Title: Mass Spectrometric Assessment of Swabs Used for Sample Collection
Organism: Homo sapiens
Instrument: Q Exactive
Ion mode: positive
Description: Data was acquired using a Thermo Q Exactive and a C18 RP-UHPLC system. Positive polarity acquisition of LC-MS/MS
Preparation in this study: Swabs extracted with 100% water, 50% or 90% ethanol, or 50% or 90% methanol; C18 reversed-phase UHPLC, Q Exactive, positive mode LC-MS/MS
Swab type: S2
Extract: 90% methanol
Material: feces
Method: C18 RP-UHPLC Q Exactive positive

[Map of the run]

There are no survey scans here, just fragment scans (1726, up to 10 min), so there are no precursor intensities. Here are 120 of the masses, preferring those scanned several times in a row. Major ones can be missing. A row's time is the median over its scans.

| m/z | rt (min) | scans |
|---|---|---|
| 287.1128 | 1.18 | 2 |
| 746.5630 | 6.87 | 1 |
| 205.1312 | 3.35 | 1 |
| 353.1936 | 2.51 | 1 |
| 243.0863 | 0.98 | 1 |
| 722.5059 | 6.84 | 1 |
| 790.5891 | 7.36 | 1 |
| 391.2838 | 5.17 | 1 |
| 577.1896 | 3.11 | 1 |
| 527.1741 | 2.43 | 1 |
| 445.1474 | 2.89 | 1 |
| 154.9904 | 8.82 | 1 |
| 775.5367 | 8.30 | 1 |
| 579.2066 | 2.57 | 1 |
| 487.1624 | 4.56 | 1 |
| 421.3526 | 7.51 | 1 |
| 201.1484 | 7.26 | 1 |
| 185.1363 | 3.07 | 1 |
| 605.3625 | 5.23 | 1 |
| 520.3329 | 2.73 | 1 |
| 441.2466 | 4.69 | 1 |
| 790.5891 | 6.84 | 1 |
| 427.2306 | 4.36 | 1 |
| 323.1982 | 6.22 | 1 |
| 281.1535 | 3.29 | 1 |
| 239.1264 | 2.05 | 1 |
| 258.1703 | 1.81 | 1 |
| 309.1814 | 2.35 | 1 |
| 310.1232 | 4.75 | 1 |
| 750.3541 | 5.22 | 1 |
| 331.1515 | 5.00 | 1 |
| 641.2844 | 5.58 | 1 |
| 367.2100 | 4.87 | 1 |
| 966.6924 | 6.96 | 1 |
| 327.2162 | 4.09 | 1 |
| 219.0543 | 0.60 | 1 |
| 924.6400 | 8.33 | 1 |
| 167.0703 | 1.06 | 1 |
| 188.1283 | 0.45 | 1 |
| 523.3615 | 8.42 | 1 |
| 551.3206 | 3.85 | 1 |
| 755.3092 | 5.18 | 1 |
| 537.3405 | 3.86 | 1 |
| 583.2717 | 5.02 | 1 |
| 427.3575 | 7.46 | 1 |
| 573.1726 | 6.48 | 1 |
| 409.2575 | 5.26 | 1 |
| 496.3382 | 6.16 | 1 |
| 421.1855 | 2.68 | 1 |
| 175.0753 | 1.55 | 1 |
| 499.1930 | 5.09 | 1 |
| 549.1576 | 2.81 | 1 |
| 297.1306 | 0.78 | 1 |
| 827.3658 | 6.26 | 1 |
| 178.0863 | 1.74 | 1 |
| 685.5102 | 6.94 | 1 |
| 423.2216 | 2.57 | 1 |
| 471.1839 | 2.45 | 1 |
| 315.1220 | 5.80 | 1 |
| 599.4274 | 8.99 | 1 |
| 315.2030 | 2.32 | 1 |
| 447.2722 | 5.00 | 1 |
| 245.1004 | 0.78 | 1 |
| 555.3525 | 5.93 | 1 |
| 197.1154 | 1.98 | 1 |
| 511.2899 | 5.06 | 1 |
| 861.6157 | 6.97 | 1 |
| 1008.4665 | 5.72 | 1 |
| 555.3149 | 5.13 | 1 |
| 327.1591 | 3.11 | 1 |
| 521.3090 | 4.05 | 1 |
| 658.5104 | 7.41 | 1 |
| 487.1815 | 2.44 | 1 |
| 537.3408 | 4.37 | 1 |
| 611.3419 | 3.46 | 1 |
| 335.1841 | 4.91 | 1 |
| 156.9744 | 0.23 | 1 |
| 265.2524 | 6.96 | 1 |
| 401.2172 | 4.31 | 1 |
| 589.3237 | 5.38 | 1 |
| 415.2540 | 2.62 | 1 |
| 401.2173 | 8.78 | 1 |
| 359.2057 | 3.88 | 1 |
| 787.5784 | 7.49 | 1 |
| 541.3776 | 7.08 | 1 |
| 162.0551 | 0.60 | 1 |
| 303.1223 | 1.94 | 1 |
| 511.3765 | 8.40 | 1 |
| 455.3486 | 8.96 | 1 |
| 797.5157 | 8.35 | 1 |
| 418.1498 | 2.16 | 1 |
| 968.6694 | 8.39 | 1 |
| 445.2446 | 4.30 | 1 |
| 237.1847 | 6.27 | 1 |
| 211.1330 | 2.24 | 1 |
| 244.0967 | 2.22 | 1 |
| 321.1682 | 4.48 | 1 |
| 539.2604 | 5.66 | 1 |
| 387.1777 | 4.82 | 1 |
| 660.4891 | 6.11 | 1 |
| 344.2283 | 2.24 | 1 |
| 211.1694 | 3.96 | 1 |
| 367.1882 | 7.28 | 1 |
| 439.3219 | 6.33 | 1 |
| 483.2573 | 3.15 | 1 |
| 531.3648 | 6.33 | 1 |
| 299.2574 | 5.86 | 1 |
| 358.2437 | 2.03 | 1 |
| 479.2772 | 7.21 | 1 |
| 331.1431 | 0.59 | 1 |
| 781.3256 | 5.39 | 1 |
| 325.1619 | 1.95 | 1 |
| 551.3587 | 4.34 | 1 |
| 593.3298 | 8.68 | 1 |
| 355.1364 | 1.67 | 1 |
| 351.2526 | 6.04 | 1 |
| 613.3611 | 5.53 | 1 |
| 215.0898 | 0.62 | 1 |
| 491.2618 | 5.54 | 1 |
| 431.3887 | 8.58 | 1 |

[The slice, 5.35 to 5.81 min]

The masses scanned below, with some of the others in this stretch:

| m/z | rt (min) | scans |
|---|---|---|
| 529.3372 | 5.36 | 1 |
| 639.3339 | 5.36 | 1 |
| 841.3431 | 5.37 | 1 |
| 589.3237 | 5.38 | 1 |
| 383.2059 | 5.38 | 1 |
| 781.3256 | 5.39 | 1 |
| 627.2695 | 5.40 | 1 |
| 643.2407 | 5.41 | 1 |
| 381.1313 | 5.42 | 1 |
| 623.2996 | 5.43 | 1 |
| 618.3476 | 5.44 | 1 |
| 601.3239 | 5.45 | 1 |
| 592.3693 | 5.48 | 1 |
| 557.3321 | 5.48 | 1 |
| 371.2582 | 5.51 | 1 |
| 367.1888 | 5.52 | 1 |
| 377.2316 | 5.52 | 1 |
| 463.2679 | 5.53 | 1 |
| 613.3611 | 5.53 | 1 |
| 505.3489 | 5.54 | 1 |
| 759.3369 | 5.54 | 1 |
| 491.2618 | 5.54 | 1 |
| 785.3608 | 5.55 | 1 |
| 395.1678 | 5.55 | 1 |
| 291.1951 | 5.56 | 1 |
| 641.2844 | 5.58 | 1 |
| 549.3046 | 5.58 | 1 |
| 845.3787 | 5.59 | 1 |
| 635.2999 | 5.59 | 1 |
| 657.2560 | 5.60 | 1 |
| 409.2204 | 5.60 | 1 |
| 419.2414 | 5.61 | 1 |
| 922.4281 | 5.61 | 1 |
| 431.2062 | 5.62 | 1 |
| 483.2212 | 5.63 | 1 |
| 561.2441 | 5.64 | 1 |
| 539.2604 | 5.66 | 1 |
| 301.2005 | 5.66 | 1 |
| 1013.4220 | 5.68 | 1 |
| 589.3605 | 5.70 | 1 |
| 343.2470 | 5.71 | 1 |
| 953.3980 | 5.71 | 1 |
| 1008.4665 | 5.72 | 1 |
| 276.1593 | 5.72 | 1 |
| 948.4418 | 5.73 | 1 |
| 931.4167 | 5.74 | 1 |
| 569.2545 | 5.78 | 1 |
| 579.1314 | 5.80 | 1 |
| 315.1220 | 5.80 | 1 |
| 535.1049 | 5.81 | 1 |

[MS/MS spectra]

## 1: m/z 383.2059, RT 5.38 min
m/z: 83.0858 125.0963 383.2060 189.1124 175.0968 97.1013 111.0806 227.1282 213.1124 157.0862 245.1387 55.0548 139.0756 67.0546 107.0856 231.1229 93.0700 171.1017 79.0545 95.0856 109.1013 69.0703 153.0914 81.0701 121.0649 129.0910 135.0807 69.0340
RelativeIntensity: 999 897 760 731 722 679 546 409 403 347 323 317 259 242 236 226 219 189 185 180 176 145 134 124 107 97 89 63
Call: Level 4: C20H31O7+.
Assigned peaks:
55.0548 = C4H7+
67.0546 = C5H7+
69.0340 = C4H5O+
69.0703 = C5H9+
79.0545 = C6H7+
81.0701 = C6H9+
83.0858 = C6H11+
93.0700 = C7H9+
95.0856 = C7H11+
97.1013 = C7H13+
107.0856 = C8H11+
109.1013 = C8H13+
111.0806 = C7H11O+
121.0649 = C8H9O+
125.0963 = C8H13O+
129.0910 = C7H13O2+
135.0807 = C9H11O+
139.0756 = C8H11O2+
153.0914 = C9H13O2+
157.0862 = C8H13O3+
171.1017 = C9H15O3+
175.0968 = C8H15O4+
189.1124 = C9H17O4+
213.1124 = C11H17O4+
227.1282 = C12H19O4+
231.1229 = C11H19O5+
245.1387 = C12H21O5+
383.2060 = C20H31O7+ precursor

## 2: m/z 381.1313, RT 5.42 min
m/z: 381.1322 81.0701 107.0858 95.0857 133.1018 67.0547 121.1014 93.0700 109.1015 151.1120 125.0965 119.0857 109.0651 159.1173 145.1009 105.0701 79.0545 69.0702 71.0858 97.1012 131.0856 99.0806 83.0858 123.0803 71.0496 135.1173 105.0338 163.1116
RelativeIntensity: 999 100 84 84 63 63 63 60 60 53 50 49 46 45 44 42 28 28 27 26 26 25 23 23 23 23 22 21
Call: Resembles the [M+Na]+ spectrum of Gibberellin A4&A7 (C=C1CC23CC1CCC2C12C=CC(O)C(C)(C(=O)O1)C2C3C(=O)O, m/z 353.1359); the precursor differs by +CO. Ion C20H22NaO6+, neutral C20H22O6. The scaffold is a hypothesis.
Assigned peaks:
67.0547 = C5H7+
69.0702 = C5H9+
71.0496 = C4H7O+
71.0858 = C5H11+
79.0545 = C6H7+
81.0701 = C6H9+
83.0858 = C6H11+
93.0700 = C7H9+
95.0857 = C7H11+
97.1012 = C7H13+
99.0806 = C6H11O+
105.0701 = C8H9+
107.0858 = C8H11+
109.0651 = C7H9O+
109.1015 = C8H13+
119.0857 = C9H11+
121.1014 = C9H13+
123.0803 = C8H11O+
125.0965 = C8H13O+
131.0856 = C10H11+
133.1018 = C10H13+
135.1173 = C10H15+
145.1009 = C11H13+
151.1120 = C10H15O+
159.1173 = C12H15+
163.1116 = C11H15O+
381.1322 = C20H22NaO6+ precursor

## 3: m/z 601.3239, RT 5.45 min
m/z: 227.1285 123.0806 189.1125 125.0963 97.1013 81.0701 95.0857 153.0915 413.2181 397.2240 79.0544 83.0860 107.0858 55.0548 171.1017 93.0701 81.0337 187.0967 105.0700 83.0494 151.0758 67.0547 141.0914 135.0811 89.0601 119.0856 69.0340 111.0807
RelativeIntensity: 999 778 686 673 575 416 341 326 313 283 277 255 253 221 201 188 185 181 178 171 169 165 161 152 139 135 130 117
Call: Likely formula C30H48O12 ([M+H]+, ion C30H49O12+).
Assigned peaks:
55.0548 = C4H7+
67.0547 = C5H7+
69.0340 = C4H5O+
79.0544 = C6H7+
81.0337 = C5H5O+
81.0701 = C6H9+
83.0494 = C5H7O+
83.0860 = C6H11+
89.0601 = C4H9O2+
93.0701 = C7H9+
95.0857 = C7H11+
97.1013 = C7H13+
105.0700 = C8H9+
107.0858 = C8H11+
111.0807 = C7H11O+
119.0856 = C9H11+
123.0806 = C8H11O+
125.0963 = C8H13O+
135.0811 = C9H11O+
141.0914 = C8H13O2+
151.0758 = C9H11O2+
153.0915 = C9H13O2+
171.1017 = C9H15O3+
187.0967 = C9H15O4+
189.1125 = C9H17O4+
227.1285 = C12H19O4+
397.2240 = C21H33O7+
413.2181 = C21H33O8+

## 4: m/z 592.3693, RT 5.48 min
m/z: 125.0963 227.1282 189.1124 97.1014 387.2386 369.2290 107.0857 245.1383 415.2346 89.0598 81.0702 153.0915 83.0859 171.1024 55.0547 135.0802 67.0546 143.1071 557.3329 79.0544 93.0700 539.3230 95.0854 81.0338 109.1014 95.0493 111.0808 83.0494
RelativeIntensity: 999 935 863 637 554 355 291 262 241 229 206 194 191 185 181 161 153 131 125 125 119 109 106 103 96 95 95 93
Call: Likely formula C29H50O11 ([M+NH4]+, ion C29H54NO11+).
Assigned peaks:
55.0547 = C4H7+
67.0546 = C5H7+
79.0544 = C6H7+
81.0338 = C5H5O+
81.0702 = C6H9+
83.0494 = C5H7O+
83.0859 = C6H11+
89.0598 = C4H9O2+
93.0700 = C7H9+
95.0493 = C6H7O+
95.0854 = C7H11+
97.1014 = C7H13+
107.0857 = C8H11+
109.1014 = C8H13+
111.0808 = C7H11O+
125.0963 = C8H13O+
135.0802 = C9H11O+
143.1071 = C8H15O2+
153.0915 = C9H13O2+
171.1024 = C9H15O3+
189.1124 = C9H17O4+
227.1282 = C12H19O4+
245.1383 = C12H21O5+
369.2290 = C20H33O6+
387.2386 = C20H35O7+
415.2346 = C21H35O8+
539.3230 = C29H47O9+ (loss of 2 H2O + NH3)
557.3329 = C29H49O10+ (loss of H2O + NH3)

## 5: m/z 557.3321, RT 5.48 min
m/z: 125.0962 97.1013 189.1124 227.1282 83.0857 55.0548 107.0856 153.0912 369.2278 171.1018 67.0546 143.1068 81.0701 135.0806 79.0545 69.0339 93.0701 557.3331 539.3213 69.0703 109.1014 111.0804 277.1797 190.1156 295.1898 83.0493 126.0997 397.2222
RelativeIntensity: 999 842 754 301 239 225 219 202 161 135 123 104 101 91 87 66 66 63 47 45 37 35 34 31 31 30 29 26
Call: Elutes with scan 4, and the two masses fit one molecule, C29H50O11, as [M+NH4]+ there and [M+H-H2O]+ here. The ion is then C29H49O10+.
Assigned peaks:
55.0548 = C4H7+
67.0546 = C5H7+
69.0339 = C4H5O+
69.0703 = C5H9+
79.0545 = C6H7+
81.0701 = C6H9+
83.0857 = C6H11+
93.0701 = C7H9+
97.1013 = C7H13+
107.0856 = C8H11+
125.0962 = C8H13O+
135.0806 = C9H11O+
143.1068 = C8H15O2+
153.0912 = C9H13O2+
171.1018 = C9H15O3+
189.1124 = C9H17O4+
227.1282 = C12H19O4+
369.2278 = C20H33O6+
539.3213 = C29H47O9+ (loss of H2O)
557.3331 = C29H49O10+ precursor

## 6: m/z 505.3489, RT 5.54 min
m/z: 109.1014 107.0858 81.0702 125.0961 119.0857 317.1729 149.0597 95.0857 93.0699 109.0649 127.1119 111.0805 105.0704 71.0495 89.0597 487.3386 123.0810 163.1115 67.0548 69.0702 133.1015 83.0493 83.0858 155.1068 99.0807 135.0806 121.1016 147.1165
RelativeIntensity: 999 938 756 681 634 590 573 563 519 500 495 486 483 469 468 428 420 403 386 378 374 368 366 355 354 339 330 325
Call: Neutral losses: H2O to 487.3386. Formula candidates: C25H49N2O8+ 0.64; C26H53N2O3S2+ 0.09. If right, neutral C25H48N2O8, [M+H]+. Assuming C25H49N2O8+: fragment formulas: 487.3386 C25H47N2O7+, 163.1115 C11H15O+, 155.1068 C9H15O2+, 149.0597 C9H9O2+, 147.1165 C11H15+, 135.0806 C9H11O+, 133.1015 C10H13+, 127.1119 C8H15O+, 125.0961 C8H13O+, 123.0810 C8H11O+, 121.1016 C9H13+, 119.0857 C9H11+, 111.0805 C7H11O+, 109.1014 C8H13+, 109.0649 C7H9O+, 107.0858 C8H11+, 105.0704 C8H9+, 99.0807 C6H11O+, 95.0857 C7H11+, 93.0699 C7H9+, 89.0597 C4H9O2+, 83.0858 C6H11+, 83.0493 C5H7O+, 81.0702 C6H9+, 71.0495 C4H7O+, 69.0702 C5H9+, 67.0548 C5H7+. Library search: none.

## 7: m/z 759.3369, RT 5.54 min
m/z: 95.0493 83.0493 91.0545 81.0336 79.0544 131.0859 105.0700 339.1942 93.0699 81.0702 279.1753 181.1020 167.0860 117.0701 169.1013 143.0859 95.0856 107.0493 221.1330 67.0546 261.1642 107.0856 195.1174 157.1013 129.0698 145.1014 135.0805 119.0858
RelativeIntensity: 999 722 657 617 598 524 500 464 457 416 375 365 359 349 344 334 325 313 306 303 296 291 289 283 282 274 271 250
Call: Formula candidates: C26H55N4O21+ 0.67; C43H51O12+ 0.29. Assuming C26H55N4O21+: peaks explained: 279.1753 C20H23O+, 261.1642 C20H21+, 221.1330 C17H17+, 195.1174 C15H15+, 181.1020 C14H13+, 169.1013 C13H13+, 167.0860 C13H11+, 157.1013 C12H13+, 145.1014 C11H13+, 143.0859 C11H11+, 135.0805 C9H11O+, 131.0859 C10H11+, 129.0698 C10H9+, 119.0858 C9H11+, 117.0701 C9H9+, 107.0856 C8H11+, 107.0493 C7H7O+, 105.0700 C8H9+, 95.0856 C7H11+, 95.0493 C6H7O+, 93.0699 C7H9+, 91.0545 C7H7+, 83.0493 C5H7O+, 81.0702 C6H9+, 81.0336 C5H5O+, 79.0544 C6H7+, 67.0546 C5H7+. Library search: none.

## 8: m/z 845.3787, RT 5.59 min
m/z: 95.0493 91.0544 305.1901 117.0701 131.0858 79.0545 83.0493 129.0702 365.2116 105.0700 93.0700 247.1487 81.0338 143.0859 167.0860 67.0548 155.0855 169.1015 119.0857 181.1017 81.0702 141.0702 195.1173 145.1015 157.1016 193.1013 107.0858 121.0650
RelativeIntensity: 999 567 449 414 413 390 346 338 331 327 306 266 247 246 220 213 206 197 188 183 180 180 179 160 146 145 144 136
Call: By mass alone: 169.1015 C13H13+, 157.1016 C12H13+, 155.0855 C12H11+, 145.1015 C11H13+, 143.0859 C11H11+, 141.0702 C11H9+, 131.0858 C10H11+, 129.0702 C10H9+, 121.0650 C8H9O+, 119.0857 C9H11+, 117.0701 C9H9+, 107.0858 C8H11+, 105.0700 C8H9+, 95.0493 C6H7O+, 93.0700 C7H9+, 91.0544 C7H7+, 83.0493 C5H7O+, 81.0702 C6H9+, 81.0338 C5H5O+, 79.0545 C6H7+, 67.0548 C5H7+. No formula scored well. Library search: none.

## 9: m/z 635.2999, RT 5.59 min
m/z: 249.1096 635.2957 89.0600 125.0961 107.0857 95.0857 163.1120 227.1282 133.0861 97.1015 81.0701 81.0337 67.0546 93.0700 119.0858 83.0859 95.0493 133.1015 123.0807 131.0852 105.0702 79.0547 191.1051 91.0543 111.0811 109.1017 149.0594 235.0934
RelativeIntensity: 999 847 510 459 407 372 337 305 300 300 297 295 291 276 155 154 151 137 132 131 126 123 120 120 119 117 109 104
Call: By mass alone: 163.1120 C11H15O+, 133.1015 C10H13+, 133.0861 C6H13O3+, 131.0852 C10H11+, 125.0961 C8H13O+, 123.0807 C8H11O+, 119.0858 C9H11+, 111.0811 C7H11O+, 109.1017 C8H13+, 107.0857 C8H11+, 105.0702 C8H9+, 97.1015 C7H13+, 95.0857 C7H11+, 95.0493 C6H7O+, 93.0700 C7H9+, 91.0543 C7H7+, 89.0600 C4H9O2+, 83.0859 C6H11+, 81.0701 C6H9+, 81.0337 C5H5O+, 79.0547 C6H7+, 67.0546 C5H7+. Formula candidates: C32H47N2O9S+ 0.20. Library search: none.

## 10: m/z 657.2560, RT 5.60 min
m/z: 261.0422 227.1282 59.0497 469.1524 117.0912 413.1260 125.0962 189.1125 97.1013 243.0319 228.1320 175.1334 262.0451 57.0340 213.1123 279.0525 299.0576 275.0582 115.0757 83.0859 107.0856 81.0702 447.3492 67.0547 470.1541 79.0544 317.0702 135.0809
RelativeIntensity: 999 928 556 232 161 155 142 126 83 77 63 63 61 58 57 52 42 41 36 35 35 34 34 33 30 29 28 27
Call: By mass alone: 125.0962 C8H13O+, 117.0912 C6H13O2+, 97.1013 C7H13+, 59.0497 C3H7O+, 57.0340 C3H5O+. No formula scored well. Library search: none.

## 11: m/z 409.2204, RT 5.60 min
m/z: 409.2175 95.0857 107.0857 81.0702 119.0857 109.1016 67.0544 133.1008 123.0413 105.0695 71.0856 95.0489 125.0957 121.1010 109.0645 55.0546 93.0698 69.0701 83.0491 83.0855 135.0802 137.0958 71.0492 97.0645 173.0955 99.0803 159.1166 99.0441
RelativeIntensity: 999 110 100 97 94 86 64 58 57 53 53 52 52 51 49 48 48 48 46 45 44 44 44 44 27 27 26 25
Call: By mass alone: 159.1166 C12H15+, 133.1008 C10H13+, 121.1010 C9H13+, 119.0857 C9H11+, 109.1016 C8H13+, 107.0857 C8H11+, 105.0695 C8H9+, 99.0441 C5H7O2+, 95.0857 C7H11+, 93.0698 C7H9+, 83.0855 C6H11+, 83.0491 C5H7O+, 81.0702 C6H9+, 71.0856 C5H11+, 71.0492 C4H7O+, 69.0701 C5H9+, 67.0544 C5H7+, 55.0546 C4H7+. Formula candidates: C22H33O7+ 0.17. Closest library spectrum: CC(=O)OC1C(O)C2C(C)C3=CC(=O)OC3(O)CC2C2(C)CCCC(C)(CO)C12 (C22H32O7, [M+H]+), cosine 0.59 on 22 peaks; too weak to name it.

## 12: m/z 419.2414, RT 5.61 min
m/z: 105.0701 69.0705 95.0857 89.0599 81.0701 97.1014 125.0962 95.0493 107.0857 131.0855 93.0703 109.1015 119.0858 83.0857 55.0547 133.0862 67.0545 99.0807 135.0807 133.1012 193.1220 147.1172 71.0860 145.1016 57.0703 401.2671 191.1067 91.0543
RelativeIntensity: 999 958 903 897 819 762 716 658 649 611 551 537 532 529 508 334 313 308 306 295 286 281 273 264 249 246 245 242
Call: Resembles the [M+Na]+ spectrum of 5-(4-acetyloxy-3-hydroxy-2,5,5,8a-tetramethyl-3,4,4a,6,7,8-hexahydronaphthalen-1-yl)-3-methylpentanoic acid (CC(=O)OC1C(O)C(C)=C(CCC(C)CC(=O)O)C2(C)CCCC(C)(C)C12, m/z 403.2455); the precursor differs by +O. So [M+Na]+ of C22H36O6. The link is tentative.
Assigned peaks:
55.0547 = C4H7+
57.0703 = C4H9+
67.0545 = C5H7+
69.0705 = C5H9+
71.0860 = C5H11+
81.0701 = C6H9+
83.0857 = C6H11+
91.0543 = C7H7+
93.0703 = C7H9+
95.0493 = C6H7O+
95.0857 = C7H11+
99.0807 = C6H11O+
105.0701 = C8H9+
107.0857 = C8H11+
109.1015 = C8H13+
119.0858 = C9H11+
125.0962 = C8H13O+
131.0855 = C10H11+
133.1012 = C10H13+
135.0807 = C9H11O+
145.1016 = C11H13+
147.1172 = C11H15+

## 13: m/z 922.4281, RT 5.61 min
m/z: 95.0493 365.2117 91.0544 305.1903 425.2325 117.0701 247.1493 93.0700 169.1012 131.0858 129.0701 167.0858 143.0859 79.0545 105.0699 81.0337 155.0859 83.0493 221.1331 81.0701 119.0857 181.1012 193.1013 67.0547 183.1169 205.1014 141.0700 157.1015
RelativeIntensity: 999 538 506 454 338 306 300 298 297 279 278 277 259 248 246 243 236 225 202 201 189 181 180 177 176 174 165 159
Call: By mass alone: 169.1012 C13H13+, 157.1015 C12H13+, 155.0859 C12H11+, 143.0859 C11H11+, 141.0700 C11H9+, 131.0858 C10H11+, 129.0701 C10H9+, 119.0857 C9H11+, 117.0701 C9H9+, 105.0699 C8H9+, 95.0493 C6H7O+, 93.0700 C7H9+, 91.0544 C7H7+, 83.0493 C5H7O+, 81.0701 C6H9+, 81.0337 C5H5O+, 79.0545 C6H7+, 67.0547 C5H7+. No formula scored well. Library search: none.

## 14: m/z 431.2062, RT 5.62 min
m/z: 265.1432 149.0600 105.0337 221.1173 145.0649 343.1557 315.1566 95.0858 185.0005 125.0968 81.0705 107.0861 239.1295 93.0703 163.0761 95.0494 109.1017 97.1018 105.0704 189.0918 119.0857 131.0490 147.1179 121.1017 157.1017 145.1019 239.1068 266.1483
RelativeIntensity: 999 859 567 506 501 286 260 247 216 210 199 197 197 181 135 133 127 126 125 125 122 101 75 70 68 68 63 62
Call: Tentative composition C24H31O7+. This scan alone may not settle the call.
Assigned peaks:
81.0705 = C6H9+
93.0703 = C7H9+
95.0494 = C6H7O+
95.0858 = C7H11+
97.1018 = C7H13+
105.0337 = C7H5O+
105.0704 = C8H9+
107.0861 = C8H11+
109.1017 = C8H13+
119.0857 = C9H11+
121.1017 = C9H13+
125.0968 = C8H13O+
131.0490 = C9H7O+
145.0649 = C10H9O+
145.1019 = C11H13+
147.1179 = C11H15+
149.0600 = C9H9O2+
157.1017 = C12H13+
163.0761 = C10H11O2+
189.0918 = C12H13O2+
221.1173 = C13H17O3+
239.1068 = C16H15O2+
265.1432 = C15H21O4+
343.1557 = C20H23O5+ (loss of C4H8O2)

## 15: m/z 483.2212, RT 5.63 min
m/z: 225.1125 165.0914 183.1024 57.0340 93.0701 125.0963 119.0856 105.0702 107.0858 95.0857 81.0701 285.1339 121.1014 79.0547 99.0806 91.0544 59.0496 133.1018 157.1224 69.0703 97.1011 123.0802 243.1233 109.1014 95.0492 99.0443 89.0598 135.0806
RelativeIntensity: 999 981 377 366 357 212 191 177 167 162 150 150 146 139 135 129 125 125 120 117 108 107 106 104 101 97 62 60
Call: By mass alone: 157.1224 C9H17O2+, 135.0806 C9H11O+, 133.1018 C10H13+, 125.0963 C8H13O+, 121.1014 C9H13+, 119.0856 C9H11+, 109.1014 C8H13+, 107.0858 C8H11+, 105.0702 C8H9+, 99.0806 C6H11O+, 99.0443 C5H7O2+, 97.1011 C7H13+, 95.0857 C7H11+, 95.0492 C6H7O+, 93.0701 C7H9+, 91.0544 C7H7+, 89.0598 C4H9O2+, 81.0701 C6H9+, 79.0547 C6H7+, 69.0703 C5H9+, 59.0496 C3H7O+, 57.0340 C3H5O+. Formula candidates: C24H35O10+ 0.40. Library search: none.

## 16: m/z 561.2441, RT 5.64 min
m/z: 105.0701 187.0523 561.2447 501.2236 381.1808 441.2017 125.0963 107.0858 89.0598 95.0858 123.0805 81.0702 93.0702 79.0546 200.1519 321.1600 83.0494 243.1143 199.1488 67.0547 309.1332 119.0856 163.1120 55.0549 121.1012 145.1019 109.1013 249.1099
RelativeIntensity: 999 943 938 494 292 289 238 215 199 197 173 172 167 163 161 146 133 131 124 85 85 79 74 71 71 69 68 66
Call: Neutral losses: C2H4O2 to 501.2236, C6H12O6 to 381.1808. By mass alone: 163.1120 C11H15O+, 145.1019 C11H13+, 125.0963 C8H13O+, 123.0805 C8H11O+, 121.1012 C9H13+, 119.0856 C9H11+, 109.1013 C8H13+, 107.0858 C8H11+, 105.0701 C8H9+, 95.0858 C7H11+, 93.0702 C7H9+, 89.0598 C4H9O2+, 83.0494 C5H7O+, 81.0702 C6H9+, 79.0546 C6H7+, 67.0547 C5H7+, 55.0549 C4H7+. No formula scored well. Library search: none.

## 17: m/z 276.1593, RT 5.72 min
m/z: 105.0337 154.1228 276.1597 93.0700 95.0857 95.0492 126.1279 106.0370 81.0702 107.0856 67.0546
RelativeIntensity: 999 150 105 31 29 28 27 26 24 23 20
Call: Likely formula C16H21NO3 ([M+H]+, ion C16H22NO3+).
Assigned peaks:
105.0337 = C7H5O+
154.1228 = C9H16NO+
276.1597 = C16H22NO3+ precursor

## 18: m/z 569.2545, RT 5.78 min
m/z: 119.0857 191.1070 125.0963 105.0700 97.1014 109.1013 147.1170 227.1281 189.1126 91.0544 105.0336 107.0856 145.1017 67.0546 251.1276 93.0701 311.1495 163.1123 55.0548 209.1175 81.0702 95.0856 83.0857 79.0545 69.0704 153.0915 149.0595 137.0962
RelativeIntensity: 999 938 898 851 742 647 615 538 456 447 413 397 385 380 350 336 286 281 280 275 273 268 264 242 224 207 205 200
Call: By mass alone: 163.1123 C11H15O+, 147.1170 C11H15+, 145.1017 C11H13+, 137.0962 C9H13O+, 125.0963 C8H13O+, 119.0857 C9H11+, 109.1013 C8H13+, 107.0856 C8H11+, 105.0700 C8H9+, 97.1014 C7H13+, 95.0856 C7H11+, 93.0701 C7H9+, 91.0544 C7H7+, 83.0857 C6H11+, 81.0702 C6H9+, 79.0545 C6H7+, 69.0704 C5H9+, 67.0546 C5H7+, 55.0548 C4H7+. Formula candidates: C35H37O7+ 0.18. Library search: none.

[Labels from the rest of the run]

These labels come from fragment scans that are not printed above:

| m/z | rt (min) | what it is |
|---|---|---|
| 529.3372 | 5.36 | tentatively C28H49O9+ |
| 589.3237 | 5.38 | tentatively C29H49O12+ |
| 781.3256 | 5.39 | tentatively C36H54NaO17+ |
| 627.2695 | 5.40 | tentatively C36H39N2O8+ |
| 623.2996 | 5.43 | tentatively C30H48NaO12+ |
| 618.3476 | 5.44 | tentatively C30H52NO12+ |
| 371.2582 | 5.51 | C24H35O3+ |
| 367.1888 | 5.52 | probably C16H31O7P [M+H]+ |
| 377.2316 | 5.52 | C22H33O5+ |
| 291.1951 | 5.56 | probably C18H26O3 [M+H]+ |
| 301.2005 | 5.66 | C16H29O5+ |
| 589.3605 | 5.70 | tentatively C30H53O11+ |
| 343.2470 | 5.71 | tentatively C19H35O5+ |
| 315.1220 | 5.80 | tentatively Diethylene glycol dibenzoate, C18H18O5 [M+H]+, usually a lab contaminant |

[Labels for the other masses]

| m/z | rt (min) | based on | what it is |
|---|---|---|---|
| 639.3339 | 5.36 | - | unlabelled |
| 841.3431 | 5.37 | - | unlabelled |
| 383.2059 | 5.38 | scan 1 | C20H31O7+ |
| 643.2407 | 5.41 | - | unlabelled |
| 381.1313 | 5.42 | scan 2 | probably C20H22O6 [M+Na]+ |
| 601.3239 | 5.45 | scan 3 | probably C30H48O12 [M+H]+ |
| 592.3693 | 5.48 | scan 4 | probably C29H50O11 [M+NH4]+ |
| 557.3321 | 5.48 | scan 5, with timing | probably [M+H-H2O]+ of the molecule that gives 592.3693 (C29H50O11) |
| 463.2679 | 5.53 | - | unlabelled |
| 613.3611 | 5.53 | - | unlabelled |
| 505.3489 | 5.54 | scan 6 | unlabelled |
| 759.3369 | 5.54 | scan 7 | unlabelled |
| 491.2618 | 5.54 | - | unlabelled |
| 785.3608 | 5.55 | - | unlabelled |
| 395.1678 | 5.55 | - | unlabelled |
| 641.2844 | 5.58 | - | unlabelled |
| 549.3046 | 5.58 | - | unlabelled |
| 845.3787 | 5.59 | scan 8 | unlabelled |
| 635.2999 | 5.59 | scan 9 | unlabelled |
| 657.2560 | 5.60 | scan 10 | unlabelled |
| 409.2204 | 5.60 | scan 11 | unlabelled |
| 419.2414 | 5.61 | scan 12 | probably C22H36O6 [M+Na]+ |
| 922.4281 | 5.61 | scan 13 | unlabelled |
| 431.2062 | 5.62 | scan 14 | tentatively C24H31O7+ |
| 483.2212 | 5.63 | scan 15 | unlabelled |
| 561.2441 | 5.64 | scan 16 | unlabelled |
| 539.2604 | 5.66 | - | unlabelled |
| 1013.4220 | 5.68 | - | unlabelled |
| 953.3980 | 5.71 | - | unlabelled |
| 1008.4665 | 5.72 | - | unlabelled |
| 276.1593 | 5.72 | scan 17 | probably C16H21NO3 [M+H]+ |
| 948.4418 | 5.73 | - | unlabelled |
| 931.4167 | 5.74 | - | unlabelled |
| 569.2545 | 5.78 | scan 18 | unlabelled |
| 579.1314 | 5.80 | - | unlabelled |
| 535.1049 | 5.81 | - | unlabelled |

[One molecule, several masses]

- At 5.48 min, 2 masses probably come from one molecule, C29H50O11: 592.3693 [M+NH4]+ and 557.3321 [M+H-H2O]+.